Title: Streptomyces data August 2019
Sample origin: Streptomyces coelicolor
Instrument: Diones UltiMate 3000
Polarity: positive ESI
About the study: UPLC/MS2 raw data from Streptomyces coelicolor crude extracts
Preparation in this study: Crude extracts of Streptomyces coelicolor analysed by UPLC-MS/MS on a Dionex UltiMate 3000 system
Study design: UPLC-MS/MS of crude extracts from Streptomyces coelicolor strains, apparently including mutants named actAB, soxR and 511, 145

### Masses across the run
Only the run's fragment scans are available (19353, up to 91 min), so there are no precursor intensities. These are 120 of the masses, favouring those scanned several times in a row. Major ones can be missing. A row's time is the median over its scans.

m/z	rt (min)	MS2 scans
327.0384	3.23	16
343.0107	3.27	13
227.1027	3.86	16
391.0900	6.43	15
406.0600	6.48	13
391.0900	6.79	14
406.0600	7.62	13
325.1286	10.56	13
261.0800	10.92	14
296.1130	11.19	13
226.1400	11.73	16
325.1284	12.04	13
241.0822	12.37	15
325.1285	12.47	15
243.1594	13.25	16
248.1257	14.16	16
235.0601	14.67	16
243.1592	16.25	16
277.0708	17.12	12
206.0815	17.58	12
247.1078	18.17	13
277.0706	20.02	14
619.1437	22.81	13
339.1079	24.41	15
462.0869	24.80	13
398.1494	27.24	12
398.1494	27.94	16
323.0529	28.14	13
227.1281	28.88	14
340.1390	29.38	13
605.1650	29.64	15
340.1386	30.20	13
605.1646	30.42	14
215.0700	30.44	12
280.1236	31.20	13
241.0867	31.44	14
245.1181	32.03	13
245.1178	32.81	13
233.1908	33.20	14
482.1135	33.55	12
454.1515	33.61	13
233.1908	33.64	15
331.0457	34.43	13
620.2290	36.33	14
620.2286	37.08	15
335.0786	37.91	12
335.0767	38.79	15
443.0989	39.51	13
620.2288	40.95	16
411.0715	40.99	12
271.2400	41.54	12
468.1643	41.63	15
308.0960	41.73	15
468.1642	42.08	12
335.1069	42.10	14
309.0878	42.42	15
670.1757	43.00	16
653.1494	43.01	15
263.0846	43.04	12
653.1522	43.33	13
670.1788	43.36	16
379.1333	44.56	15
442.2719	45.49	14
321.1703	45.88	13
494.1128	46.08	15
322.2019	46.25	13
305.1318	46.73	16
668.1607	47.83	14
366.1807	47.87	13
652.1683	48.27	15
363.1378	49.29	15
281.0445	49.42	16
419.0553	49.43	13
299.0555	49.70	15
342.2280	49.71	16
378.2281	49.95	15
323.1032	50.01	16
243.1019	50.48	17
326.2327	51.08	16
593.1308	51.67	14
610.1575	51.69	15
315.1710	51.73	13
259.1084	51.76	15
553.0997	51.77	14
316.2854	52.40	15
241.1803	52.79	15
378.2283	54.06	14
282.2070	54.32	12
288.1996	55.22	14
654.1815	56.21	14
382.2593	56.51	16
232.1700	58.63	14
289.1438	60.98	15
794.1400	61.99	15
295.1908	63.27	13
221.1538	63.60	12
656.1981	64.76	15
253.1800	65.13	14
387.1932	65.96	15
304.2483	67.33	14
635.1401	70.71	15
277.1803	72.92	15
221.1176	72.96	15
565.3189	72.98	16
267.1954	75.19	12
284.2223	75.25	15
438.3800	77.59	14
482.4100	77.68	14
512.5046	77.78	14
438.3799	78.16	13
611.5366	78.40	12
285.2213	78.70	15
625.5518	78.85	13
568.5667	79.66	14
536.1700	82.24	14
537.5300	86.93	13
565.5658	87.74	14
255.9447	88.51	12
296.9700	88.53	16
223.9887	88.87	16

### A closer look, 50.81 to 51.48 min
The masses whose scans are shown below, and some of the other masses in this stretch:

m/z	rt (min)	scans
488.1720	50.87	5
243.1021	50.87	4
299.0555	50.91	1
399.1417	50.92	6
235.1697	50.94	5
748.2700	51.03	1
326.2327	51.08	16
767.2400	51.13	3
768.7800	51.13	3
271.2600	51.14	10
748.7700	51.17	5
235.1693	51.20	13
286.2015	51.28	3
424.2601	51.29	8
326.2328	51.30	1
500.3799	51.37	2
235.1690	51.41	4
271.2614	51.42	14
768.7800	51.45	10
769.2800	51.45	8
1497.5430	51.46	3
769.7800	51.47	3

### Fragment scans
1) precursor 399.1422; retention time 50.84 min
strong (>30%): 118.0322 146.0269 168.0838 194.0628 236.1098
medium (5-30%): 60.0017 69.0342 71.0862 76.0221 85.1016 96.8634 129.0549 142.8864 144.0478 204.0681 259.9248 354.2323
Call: Best ion formula, uncertain: C18H27N2O4S2+. Confidence 0.69.
Assigned peaks:
69.0342 C4H5O+
71.0862 C5H11+
76.0221 C2H6NS+
85.1016 C6H13+
118.0322 C4H8NOS+
129.0549 C6H9O3+
144.0478 C6H10NOS+
146.0269 C5H8NO2S+
168.0838 C9H14NS+
194.0628 C10H12NOS+
204.0681 C8H14NO3S+
236.1098 C13H18NOS+

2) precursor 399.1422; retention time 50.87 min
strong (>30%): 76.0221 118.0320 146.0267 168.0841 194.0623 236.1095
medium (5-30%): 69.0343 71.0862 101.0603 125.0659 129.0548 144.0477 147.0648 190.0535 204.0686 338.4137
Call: Best ion formula, uncertain: C18H27N2O4S2+. Confidence 0.69.
Assigned peaks:
69.0343 C4H5O+
71.0862 C5H11+
76.0221 C2H6NS+
101.0603 C5H9O2+
118.0320 C4H8NOS+
129.0548 C6H9O3+
144.0477 C6H10NOS+
146.0267 C5H8NO2S+
147.0648 C6H11O4+
168.0841 C9H14NS+
190.0535 C7H12NO3S+
194.0623 C10H12NOS+
204.0686 C8H14NO3S+
236.1095 C13H18NOS+

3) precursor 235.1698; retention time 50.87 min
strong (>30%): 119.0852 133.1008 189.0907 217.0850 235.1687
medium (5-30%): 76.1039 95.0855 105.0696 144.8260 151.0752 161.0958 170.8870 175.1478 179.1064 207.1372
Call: The ion is C15H23O2+. Confidence 0.99.
Assigned peaks:
95.0855 C7H11+
105.0696 C8H9+
119.0852 C9H11+
133.1008 C10H13+
151.0752 C9H11O2+ loss of C6H12
161.0958 C11H13O+ loss of C4H10O
175.1478 C13H19+ loss of C2H4O2
179.1064 C11H15O2+ loss of C4H8
207.1372 C13H19O2+ loss of C2H4
235.1687 precursor

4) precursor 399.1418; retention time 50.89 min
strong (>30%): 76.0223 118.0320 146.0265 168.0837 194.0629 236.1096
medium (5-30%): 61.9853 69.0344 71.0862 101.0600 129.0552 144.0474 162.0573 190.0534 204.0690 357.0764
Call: Best ion formula, uncertain: C18H27N2O4S2+. Confidence 0.69. Class: Carboxylic acids and derivatives.
Assigned peaks:
69.0344 C4H5O+
71.0862 C5H11+
76.0223 C2H6NS+
101.0600 C5H9O2+
118.0320 C4H8NOS+
129.0552 C6H9O3+
144.0474 C6H10NOS+
146.0265 C5H8NO2S+
162.0573 C6H12NO2S+
168.0837 C9H14NS+
190.0534 C7H12NO3S+
194.0629 C10H12NOS+
204.0690 C8H14NO3S+
236.1096 C13H18NOS+

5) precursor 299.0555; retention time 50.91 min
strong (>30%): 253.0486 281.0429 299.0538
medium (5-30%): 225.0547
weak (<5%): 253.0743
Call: Likely formula C16H10O6 ([M+H]+, ion C16H11O6+). Confidence 0.89.
Chance of each structure for C16H10O6 [M+H]+:
Cc1c(O)c(C(=O)O)cc2c1C(=O)c1c(O)cccc1C2=O: 42%
2-(1,4-dihydroxy-9,10-dioxoanthracen-2-yl)acetic acid, O=C(O)Cc1cc(O)c2c(c1O)C(=O)c1ccccc1C2=O: 5%
other: 53%
Assigned peaks:
225.0547 C14H9O3+ loss of C2H2O3
253.0486 C15H9O4+ loss of CH2O2
281.0429 C16H9O5+ loss of H2O
299.0538 precursor

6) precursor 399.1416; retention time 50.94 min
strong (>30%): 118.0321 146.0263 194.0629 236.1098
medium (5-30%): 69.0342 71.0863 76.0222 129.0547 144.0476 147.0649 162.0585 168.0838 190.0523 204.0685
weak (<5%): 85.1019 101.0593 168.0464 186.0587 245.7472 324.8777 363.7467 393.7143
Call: Best ion formula, uncertain: C18H27N2O4S2+. Confidence 0.69.
Assigned peaks:
69.0342 C4H5O+
71.0863 C5H11+
76.0222 C2H6NS+
85.1019 C6H13+
101.0593 C5H9O2+
118.0321 C4H8NOS+
129.0547 C6H9O3+
144.0476 C6H10NOS+
146.0263 C5H8NO2S+
147.0649 C6H11O4+
162.0585 C6H12NO2S+
168.0838 C9H14NS+
186.0587 C8H12NO2S+
190.0523 C7H12NO3S+
194.0629 C10H12NOS+
204.0685 C8H14NO3S+
236.1098 C13H18NOS+

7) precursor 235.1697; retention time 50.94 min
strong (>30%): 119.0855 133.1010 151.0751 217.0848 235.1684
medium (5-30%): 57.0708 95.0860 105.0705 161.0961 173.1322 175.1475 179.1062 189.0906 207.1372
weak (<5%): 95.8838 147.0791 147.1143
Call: The ion is C15H23O2+. Confidence 0.99.
Assigned peaks:
95.0860 C7H11+
105.0705 C8H9+
119.0855 C9H11+
133.1010 C10H13+
151.0751 C9H11O2+ loss of C6H12
161.0961 C11H13O+ loss of C4H10O
173.1322 C13H17+ loss of C2H6O2
175.1475 C13H19+ loss of C2H4O2
179.1062 C11H15O2+ loss of C4H8
207.1372 C13H19O2+ loss of C2H4
235.1684 precursor

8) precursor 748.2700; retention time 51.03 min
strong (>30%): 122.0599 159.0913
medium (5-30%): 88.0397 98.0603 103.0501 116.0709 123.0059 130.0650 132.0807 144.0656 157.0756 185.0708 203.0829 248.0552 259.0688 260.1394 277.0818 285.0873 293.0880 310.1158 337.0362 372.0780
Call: Small ions: 159.0913 C10H11N2+, 157.0756 C10H9N2+, 144.0656 C6H10NO3+, 132.0807 C9H10N+, 130.0650 C9H8N+, 122.0599 C7H8NO+, 116.0709 C5H10NO2+, 103.0501 C3H7N2O2+, 98.0603 C5H8NO+, 88.0397 C3H6NO2+. Possible markers: 159.0913 (tryptophan immonium).

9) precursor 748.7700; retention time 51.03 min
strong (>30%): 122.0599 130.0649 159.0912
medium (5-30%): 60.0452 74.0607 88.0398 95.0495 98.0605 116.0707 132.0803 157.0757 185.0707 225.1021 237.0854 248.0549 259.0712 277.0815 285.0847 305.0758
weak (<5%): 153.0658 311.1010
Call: Small ions: 159.0912 C10H11N2+, 157.0757 C10H9N2+, 132.0803 C9H10N+, 130.0649 C9H8N+, 116.0707 C5H10NO2+, 98.0605 C5H8NO+, 95.0495 C6H7O+, 88.0398 C3H6NO2+, 74.0607 C3H8NO+, 60.0452 C2H6NO+. Possible markers: 159.0912 (tryptophan immonium), 130.0649 (indole methylene).

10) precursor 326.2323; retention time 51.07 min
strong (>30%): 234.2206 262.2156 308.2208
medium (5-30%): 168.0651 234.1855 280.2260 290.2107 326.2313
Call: Likely formula C18H31NO4 ([M+H]+, ion C18H32NO4+). Confidence 0.85.
Assigned peaks:
168.0651 C8H10NO3+
234.1855 C15H24NO+ loss of C3H8O3
234.2206 C16H28N+ loss of C2H4O4
262.2156 C17H28NO+ loss of CH2O2 + H2O
280.2260 C17H30NO2+ loss of CH2O2
290.2107 C18H28NO2+ loss of 2 H2O
308.2208 C18H30NO3+ loss of H2O
326.2313 precursor

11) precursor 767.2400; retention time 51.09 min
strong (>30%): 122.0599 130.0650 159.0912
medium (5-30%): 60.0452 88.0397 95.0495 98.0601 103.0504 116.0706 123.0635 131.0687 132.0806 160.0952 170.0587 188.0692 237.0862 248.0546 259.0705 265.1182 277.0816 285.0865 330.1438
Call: Small ions: 159.0912 C10H11N2+, 132.0806 C9H10N+, 130.0650 C9H8N+, 116.0706 C5H10NO2+, 98.0601 C5H8NO+, 95.0495 C6H7O+, 88.0397 C3H6NO2+. Possible markers: 159.0912 (tryptophan immonium), 130.0650 (indole methylene).

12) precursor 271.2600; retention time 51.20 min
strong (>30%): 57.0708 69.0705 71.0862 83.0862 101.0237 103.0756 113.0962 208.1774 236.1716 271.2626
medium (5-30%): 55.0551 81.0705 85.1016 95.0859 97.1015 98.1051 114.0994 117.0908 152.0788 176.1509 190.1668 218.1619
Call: Small ions: 71.0862 C5H11+, 69.0705 C5H9+.

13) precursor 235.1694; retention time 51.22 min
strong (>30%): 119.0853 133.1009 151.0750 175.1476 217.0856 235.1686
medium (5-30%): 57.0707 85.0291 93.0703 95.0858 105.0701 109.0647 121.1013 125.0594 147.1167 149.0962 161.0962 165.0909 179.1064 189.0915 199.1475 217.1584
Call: The ion is C15H23O2+. Confidence 0.99.
Assigned peaks:
57.0707 C4H9+
85.0291 C4H5O2+
93.0703 C7H9+
95.0858 C7H11+
105.0701 C8H9+
109.0647 C7H9O+
119.0853 C9H11+
121.1013 C9H13+
125.0594 C7H9O2+
133.1009 C10H13+
147.1167 C11H15+ loss of C4H8O2
149.0962 C10H13O+ loss of C5H10O
151.0750 C9H11O2+ loss of C6H12
161.0962 C11H13O+ loss of C4H10O
165.0909 C10H13O2+ loss of C5H10
175.1476 C13H19+ loss of C2H4O2
179.1064 C11H15O2+ loss of C4H8
199.1475 C15H19+ loss of 2 H2O
217.1584 C15H21O+ loss of H2O
235.1686 precursor

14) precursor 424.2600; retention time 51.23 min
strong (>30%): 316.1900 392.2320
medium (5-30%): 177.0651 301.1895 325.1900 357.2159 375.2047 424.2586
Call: Likely formula C25H33N3O3 ([M+H]+, ion C25H34N3O3+). This scan alone may not settle the call. Confidence 0.86.
Chance of each structure for C25H33N3O3 [M+H]+:
COC1=CC(c2ccc[nH]2)=NC1=Cc1ccc(CCCCCCCCCCC(=O)O)[nH]1: 42%
other: 58%
Assigned peaks:
177.0651 C9H9N2O2+
301.1895 C18H25N2O2+
316.1900 C19H26NO3+
325.1900 C20H25N2O2+ loss of C5H9NO
357.2159 C21H29N2O3+ loss of C4H5N
375.2047 C24H27N2O2+
392.2320 C24H30N3O2+ loss of CH4O
424.2586 precursor

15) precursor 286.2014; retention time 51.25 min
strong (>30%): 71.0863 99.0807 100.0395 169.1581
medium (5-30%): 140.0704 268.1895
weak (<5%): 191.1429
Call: The ion is C15H28NO4+. Confidence 0.95.
Assigned peaks:
71.0863 C5H11+
99.0807 C6H11O+
100.0395 C4H6NO2+
140.0704 C7H10NO2+
169.1581 C11H21O+
191.1429 C13H19O+
268.1895 C15H26NO3+ loss of H2O

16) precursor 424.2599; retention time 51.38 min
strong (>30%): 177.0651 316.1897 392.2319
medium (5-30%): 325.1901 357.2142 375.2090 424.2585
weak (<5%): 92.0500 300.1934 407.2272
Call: Likely formula C25H33N3O3 ([M+H]+, ion C25H34N3O3+). This scan alone may not settle the call. Confidence 0.84.
Chance of each structure for C25H33N3O3 [M+H]+:
COC1=CC(c2ccc[nH]2)=NC1=Cc1ccc(CCCCCCCCCCC(=O)O)[nH]1: 42%
other: 58%
Assigned peaks:
92.0500 C6H6N+
177.0651 C9H9N2O2+
316.1897 C19H26NO3+
325.1901 C20H25N2O2+ loss of C5H9NO
392.2319 C24H30N3O2+ loss of CH4O
424.2585 precursor

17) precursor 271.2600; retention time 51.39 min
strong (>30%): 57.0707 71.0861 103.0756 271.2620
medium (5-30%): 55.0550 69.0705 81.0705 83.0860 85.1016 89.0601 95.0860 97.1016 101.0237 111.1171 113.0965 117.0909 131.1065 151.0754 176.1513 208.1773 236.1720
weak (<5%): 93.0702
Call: Small ions: 71.0861 C5H11+, 69.0705 C5H9+, 57.0707 C4H9+, 55.0550 C4H7+.

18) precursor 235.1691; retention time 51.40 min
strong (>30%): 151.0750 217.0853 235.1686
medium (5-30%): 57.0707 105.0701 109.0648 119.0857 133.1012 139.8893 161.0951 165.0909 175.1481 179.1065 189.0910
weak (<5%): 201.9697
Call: The ion is C15H23O2+. Confidence 0.99.
Assigned peaks:
57.0707 C4H9+
105.0701 C8H9+
109.0648 C7H9O+
119.0857 C9H11+
133.1012 C10H13+
151.0750 C9H11O2+ loss of C6H12
161.0951 C11H13O+ loss of C4H10O
165.0909 C10H13O2+ loss of C5H10
175.1481 C13H19+ loss of C2H4O2
179.1065 C11H15O2+ loss of C4H8
235.1686 precursor

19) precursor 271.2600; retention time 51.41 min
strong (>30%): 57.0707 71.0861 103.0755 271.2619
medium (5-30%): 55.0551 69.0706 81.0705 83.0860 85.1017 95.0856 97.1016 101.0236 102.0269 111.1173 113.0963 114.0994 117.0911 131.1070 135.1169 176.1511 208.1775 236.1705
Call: Small ions: 71.0861 C5H11+, 69.0706 C5H9+, 55.0551 C4H7+.

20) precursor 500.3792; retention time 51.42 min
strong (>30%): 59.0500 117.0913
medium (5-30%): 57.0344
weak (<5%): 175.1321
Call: Likely PPG (8), CC(O)COC(C)COC(C)COC(C)COC(C)COC(C)COC(C)COC(C)CO (C24H50O9, [M+NH4]+). Confidence 0.72.
Chance of each structure for C24H50O9 [M+NH4]+:
PPG (8), CC(O)COC(C)COC(C)COC(C)COC(C)COC(C)COC(C)COC(C)CO: 72%
CC(O)COC(C)COC(C)COC(C)COCC(C)OCC(C)OCC(C)OCC(C)O: 6%
other: 22%
Assigned peaks:
57.0344 C3H5O+
59.0500 C3H7O+
117.0913 C6H13O2+
175.1321 C9H19O3+

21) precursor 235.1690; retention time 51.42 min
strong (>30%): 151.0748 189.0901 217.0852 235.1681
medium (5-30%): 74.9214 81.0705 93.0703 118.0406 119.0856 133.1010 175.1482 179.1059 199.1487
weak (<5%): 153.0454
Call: The ion is C15H23O2+.

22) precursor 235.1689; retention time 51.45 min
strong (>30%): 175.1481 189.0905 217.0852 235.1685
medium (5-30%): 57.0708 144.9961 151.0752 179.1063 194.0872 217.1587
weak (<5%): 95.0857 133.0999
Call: The ion is C15H23O2+. This scan alone may not settle the call.

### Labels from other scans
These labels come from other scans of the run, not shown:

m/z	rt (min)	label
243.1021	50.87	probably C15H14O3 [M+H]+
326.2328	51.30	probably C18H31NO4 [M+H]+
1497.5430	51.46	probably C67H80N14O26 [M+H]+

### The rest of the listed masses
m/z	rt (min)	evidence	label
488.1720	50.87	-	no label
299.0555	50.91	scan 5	probably C16H10O6 [M+H]+
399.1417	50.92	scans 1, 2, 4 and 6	tentatively C18H27N2O4S2+
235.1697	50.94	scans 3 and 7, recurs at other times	C15H23O2+ (perhaps background, or a peak's tail)
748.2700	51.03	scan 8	no label
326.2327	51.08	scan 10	probably C18H31NO4 [M+H]+
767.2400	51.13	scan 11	no label
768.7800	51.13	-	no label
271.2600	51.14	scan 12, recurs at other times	no label (perhaps background, or a peak's tail)
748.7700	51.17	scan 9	no label
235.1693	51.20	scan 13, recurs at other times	C15H23O2+ (perhaps background, or a peak's tail)
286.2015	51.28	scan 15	C15H28NO4+
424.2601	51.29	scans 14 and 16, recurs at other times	probably C25H33N3O3 [M+H]+ (perhaps background, or a peak's tail)
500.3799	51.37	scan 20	likely PPG (8), C24H50O9 [M+NH4]+, usually a lab contaminant
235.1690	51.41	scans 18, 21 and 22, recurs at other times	C15H23O2+ (perhaps background, or a peak's tail)
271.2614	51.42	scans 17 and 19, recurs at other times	no label (perhaps background, or a peak's tail)
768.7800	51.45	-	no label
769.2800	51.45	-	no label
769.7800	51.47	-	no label